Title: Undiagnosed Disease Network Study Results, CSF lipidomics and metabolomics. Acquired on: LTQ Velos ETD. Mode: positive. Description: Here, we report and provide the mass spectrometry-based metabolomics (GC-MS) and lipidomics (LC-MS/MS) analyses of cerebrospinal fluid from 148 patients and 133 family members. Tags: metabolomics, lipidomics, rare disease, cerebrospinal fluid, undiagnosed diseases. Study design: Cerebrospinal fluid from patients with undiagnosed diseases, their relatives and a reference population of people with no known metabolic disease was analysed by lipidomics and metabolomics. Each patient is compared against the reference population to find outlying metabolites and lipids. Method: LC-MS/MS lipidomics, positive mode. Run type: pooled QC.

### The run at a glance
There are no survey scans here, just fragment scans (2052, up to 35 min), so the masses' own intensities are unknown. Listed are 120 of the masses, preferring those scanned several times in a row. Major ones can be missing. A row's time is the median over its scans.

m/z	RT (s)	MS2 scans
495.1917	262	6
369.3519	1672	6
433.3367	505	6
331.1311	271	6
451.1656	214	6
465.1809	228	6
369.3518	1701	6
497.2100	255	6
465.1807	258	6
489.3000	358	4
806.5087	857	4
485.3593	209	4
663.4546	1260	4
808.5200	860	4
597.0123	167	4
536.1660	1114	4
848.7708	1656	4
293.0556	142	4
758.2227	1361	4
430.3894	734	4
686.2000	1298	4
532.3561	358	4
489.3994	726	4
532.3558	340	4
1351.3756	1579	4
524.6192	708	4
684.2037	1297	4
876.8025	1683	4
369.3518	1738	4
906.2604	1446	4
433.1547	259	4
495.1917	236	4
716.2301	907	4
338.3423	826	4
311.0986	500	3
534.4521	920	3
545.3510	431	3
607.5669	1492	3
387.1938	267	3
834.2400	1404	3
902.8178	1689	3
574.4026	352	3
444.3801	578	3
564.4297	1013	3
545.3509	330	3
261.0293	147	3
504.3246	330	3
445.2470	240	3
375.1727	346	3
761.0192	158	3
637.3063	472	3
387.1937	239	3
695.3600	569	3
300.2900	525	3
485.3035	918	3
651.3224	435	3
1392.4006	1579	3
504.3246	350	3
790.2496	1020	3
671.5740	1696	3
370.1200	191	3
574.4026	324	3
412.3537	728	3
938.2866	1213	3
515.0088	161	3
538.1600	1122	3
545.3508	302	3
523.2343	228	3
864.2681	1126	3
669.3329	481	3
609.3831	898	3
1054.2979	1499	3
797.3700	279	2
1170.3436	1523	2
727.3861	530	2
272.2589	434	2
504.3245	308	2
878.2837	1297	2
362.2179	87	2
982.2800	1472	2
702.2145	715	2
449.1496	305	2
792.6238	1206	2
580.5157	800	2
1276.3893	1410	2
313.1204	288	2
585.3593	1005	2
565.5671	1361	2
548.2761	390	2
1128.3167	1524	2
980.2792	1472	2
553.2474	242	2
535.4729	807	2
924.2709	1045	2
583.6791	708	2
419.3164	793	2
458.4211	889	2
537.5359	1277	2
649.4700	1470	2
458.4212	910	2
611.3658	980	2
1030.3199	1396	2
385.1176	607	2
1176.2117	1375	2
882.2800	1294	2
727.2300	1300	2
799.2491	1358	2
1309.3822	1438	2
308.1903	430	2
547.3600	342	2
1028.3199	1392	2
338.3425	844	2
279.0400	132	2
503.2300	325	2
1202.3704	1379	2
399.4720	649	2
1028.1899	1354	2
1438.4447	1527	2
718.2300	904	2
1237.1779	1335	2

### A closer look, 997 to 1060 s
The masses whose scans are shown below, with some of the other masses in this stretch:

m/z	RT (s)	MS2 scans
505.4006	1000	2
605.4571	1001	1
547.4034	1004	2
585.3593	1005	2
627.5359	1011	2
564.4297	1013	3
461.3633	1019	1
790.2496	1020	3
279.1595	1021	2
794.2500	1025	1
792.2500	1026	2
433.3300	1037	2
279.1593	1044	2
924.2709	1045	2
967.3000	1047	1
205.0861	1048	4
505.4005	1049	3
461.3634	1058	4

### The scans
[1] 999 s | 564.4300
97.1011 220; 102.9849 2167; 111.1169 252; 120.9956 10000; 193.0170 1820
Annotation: Composition C30H62NO6S+; not identified further. Estimated probability 0.92.
Peak formulas, by exact mass: m/z 102.9849 C3H3O2S+ | m/z 120.9956 C3H5O3S+ | m/z 193.0170 C6H9O5S+

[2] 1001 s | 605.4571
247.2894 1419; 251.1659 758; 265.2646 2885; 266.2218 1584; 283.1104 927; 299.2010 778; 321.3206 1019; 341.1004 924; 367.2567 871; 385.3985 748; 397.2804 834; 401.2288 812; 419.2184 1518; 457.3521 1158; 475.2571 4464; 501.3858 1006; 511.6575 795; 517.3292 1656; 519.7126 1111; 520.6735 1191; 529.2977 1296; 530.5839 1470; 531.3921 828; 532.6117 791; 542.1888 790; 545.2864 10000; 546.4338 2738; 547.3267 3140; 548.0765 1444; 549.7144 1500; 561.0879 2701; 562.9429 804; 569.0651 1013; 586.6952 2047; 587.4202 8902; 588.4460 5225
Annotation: Best ion formula, uncertain: C32H65N2O6S+. This ion alone may not settle the call.

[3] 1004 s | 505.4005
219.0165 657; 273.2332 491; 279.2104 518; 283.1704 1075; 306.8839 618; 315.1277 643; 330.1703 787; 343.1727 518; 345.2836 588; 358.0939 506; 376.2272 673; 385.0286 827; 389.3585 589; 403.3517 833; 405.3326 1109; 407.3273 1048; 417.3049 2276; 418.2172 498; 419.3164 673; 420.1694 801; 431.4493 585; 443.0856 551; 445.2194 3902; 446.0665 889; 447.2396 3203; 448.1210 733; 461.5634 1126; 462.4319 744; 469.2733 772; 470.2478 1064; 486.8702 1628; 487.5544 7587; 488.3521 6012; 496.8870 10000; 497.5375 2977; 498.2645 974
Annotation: Best ion formula, uncertain: C30H53N2O4+. This scan alone may not settle the call. Much of the strong signal is not assigned to this ion.

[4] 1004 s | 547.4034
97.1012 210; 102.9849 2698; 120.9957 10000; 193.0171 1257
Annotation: Best ion formula, uncertain: C30H59O6S+. Estimated probability 0.88.
Peak formulas, by exact mass: m/z 102.9849 C3H3O2S+ | m/z 120.9957 C3H5O3S+ | m/z 193.0171 C6H9O5S+

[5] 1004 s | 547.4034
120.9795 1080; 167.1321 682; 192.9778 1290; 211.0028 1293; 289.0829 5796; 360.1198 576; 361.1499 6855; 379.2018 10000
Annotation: Best ion formula, uncertain: C30H59O6S+. This scan alone may not settle the call. Much of the strong signal is not assigned to this ion.

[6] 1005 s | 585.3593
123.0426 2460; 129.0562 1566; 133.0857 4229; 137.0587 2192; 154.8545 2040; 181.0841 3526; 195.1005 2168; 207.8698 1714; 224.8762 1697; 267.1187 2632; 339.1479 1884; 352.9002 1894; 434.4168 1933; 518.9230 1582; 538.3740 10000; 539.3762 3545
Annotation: Best ion formula, uncertain: C30H58KO6S+. This ion alone may not settle the call.

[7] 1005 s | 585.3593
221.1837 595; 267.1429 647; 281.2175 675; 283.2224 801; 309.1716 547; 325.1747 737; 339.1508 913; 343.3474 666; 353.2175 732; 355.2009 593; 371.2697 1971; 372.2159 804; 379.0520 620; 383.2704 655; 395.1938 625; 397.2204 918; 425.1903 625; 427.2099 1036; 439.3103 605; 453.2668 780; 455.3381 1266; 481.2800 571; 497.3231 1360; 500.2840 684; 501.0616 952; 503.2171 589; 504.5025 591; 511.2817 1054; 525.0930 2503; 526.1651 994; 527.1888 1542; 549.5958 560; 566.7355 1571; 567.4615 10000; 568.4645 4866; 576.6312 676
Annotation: Best ion formula, uncertain: C30H58KO6S+. This ion alone may not settle the call.

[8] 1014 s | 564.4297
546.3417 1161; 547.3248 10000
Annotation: Composition C30H62NO6S+; not identified further. This scan alone may not settle the call. Much of the strong signal is not assigned to this ion.

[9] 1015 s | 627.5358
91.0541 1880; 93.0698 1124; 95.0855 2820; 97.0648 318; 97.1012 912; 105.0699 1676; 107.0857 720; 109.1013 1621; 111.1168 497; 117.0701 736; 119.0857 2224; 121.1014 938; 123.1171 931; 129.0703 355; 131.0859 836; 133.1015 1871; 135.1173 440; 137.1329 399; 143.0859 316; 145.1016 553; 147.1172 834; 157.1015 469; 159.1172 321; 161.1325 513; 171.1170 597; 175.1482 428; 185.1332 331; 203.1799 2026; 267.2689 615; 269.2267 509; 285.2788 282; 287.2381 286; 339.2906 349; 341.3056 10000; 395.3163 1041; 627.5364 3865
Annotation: Best ion formula, uncertain: C41H71O4+.
Peak formulas, by exact mass: m/z 91.0541 C7H7+ | m/z 93.0698 C7H9+ | m/z 95.0855 C7H11+ | m/z 97.1012 C7H13+ | m/z 105.0699 C8H9+ | m/z 107.0857 C8H11+ | m/z 109.1013 C8H13+ | m/z 111.1168 C8H15+ | m/z 117.0701 C9H9+ | m/z 119.0857 C9H11+ | m/z 121.1014 C9H13+ | m/z 123.1171 C9H15+ | m/z 131.0859 C10H11+ | m/z 133.1015 C10H13+ | m/z 135.1173 C10H15+ | m/z 145.1016 C11H13+ | m/z 147.1172 C11H15+ | m/z 157.1015 C12H13+ | m/z 161.1325 C12H17+ | m/z 171.1170 C13H15+ | m/z 175.1482 C13H19+ | m/z 203.1799 C15H23+ | m/z 267.2689 C18H35O+ | m/z 269.2267 C20H29+ | m/z 341.3056 C21H41O3+ | m/z 395.3163 C24H43O4+ | m/z 627.5364 C41H71O4+ (precursor)

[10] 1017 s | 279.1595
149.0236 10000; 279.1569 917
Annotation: Likely formula C16H22O4 ([M+H]+, ion C16H23O4+). Estimated probability 0.93. Likely class: Benzene and substituted derivatives.
Ranked candidates for C16H22O4 [M+H]+: Dibutyl phthalate, CCCCOC(=O)c1ccccc1C(=O)OCCCC: 0.30 | Diisobutyl phthalate, CC(C)COC(=O)c1ccccc1C(=O)OCC(C)C: 0.07 | Octyl hydrogen phthalate, CCCCCCCCOC(=O)c1ccccc1C(=O)O: 0.07 | other: 0.56
Peak formulas, by exact mass: m/z 149.0236 C8H5O3+ | m/z 279.1569 C16H23O4+ (precursor)

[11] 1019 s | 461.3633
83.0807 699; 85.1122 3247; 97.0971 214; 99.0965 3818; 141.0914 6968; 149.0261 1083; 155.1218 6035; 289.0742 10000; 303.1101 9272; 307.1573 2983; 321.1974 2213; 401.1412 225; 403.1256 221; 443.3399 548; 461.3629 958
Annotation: Best ion formula, uncertain: C29H49O4+. This scan alone may not settle the call. Much of the strong signal is not assigned to this ion.

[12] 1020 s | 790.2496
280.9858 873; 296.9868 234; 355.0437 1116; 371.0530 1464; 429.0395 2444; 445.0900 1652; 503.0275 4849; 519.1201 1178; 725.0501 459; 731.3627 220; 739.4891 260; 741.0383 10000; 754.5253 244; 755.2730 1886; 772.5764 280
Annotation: Likely siloxane background ion. This scan alone may not settle the call. Estimated probability 0.93.

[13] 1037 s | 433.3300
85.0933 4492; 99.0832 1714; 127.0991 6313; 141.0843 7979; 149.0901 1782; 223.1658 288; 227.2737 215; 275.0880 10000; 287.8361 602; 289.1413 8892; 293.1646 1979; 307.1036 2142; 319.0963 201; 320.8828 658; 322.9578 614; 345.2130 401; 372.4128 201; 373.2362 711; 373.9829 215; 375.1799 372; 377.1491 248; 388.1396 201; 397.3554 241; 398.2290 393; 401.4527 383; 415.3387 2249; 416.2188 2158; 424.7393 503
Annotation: Best ion formula, uncertain: C27H45O4+. This scan alone may not settle the call. Much of the strong signal is not assigned to this ion.

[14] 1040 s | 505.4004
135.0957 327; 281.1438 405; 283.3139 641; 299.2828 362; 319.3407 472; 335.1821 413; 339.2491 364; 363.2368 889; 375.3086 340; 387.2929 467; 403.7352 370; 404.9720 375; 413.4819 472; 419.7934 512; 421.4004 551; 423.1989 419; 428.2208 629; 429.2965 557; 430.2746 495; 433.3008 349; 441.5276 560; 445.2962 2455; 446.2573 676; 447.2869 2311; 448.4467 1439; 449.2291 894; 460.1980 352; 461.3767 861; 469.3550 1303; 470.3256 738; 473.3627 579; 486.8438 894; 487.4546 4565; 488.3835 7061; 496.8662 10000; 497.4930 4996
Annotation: Best ion formula, uncertain: C30H53N2O4+. This scan alone may not settle the call. Much of the strong signal is not assigned to this ion.

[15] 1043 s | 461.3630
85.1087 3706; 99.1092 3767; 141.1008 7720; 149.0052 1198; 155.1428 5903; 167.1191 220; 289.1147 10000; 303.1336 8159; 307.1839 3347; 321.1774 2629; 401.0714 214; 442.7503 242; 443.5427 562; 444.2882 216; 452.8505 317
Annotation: Composition C29H49O4+; not identified further. This scan alone may not settle the call. Much of the strong signal is not assigned to this ion.

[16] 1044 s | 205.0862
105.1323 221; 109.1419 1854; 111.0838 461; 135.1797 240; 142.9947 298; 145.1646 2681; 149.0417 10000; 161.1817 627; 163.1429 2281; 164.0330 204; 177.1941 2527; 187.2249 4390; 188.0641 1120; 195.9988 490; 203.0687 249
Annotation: Best ion formula, uncertain: C12H13O3+. This scan alone may not settle the call. Much of the strong signal is not assigned to this ion.

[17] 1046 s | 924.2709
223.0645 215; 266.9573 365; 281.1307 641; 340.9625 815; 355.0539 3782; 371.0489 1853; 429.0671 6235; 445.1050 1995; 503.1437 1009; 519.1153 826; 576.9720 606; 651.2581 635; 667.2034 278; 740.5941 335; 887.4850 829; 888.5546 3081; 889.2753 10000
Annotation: Likely siloxane background ion. This scan alone may not settle the call. Estimated probability 0.93.

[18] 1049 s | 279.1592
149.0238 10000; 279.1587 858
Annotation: Likely formula C16H22O4 ([M+H]+, ion C16H23O4+). Estimated probability 0.95. Likely class: Benzene and substituted derivatives.
Ranked candidates for C16H22O4 [M+H]+: Dibutyl phthalate, CCCCOC(=O)c1ccccc1C(=O)OCCCC: 0.47 | Diisobutyl phthalate, CC(C)COC(=O)c1ccccc1C(=O)OCC(C)C: 0.09 | Octyl hydrogen phthalate, CCCCCCCCOC(=O)c1ccccc1C(=O)O: 0.06 | other: 0.38
Peak formulas, by exact mass: m/z 149.0238 C8H5O3+ | m/z 279.1587 C16H23O4+ (precursor)

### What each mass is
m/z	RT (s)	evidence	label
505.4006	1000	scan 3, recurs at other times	tentatively C30H53N2O4+ (the spectrum may be mixed) (perhaps background, or a peak's tail)
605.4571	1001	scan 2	tentatively C32H65N2O6S+
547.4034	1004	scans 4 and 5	tentatively C30H59O6S+
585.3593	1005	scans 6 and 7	tentatively C30H58KO6S+
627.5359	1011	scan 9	tentatively C41H71O4+
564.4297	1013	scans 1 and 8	C30H62NO6S+
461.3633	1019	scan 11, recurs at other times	tentatively C29H49O4+ (the spectrum may be mixed) (perhaps background, or a peak's tail)
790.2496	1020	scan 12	probably a siloxane background ion
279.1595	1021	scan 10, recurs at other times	probably C16H22O4 [M+H]+ (perhaps background, or a peak's tail)
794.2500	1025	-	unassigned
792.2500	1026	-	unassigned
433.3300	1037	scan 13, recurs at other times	tentatively C27H45O4+ (the spectrum may be mixed) (perhaps background, or a peak's tail)
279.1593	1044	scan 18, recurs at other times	probably C16H22O4 [M+H]+ (perhaps background, or a peak's tail)
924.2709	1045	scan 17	probably a siloxane background ion
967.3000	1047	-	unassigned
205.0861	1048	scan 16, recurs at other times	tentatively C12H13O3+ (the spectrum may be mixed) (perhaps background, or a peak's tail)
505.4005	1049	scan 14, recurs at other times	tentatively C30H53N2O4+ (the spectrum may be mixed) (perhaps background, or a peak's tail)
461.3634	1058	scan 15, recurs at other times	probably C29H49O4+ (the spectrum may be mixed) (perhaps background, or a peak's tail)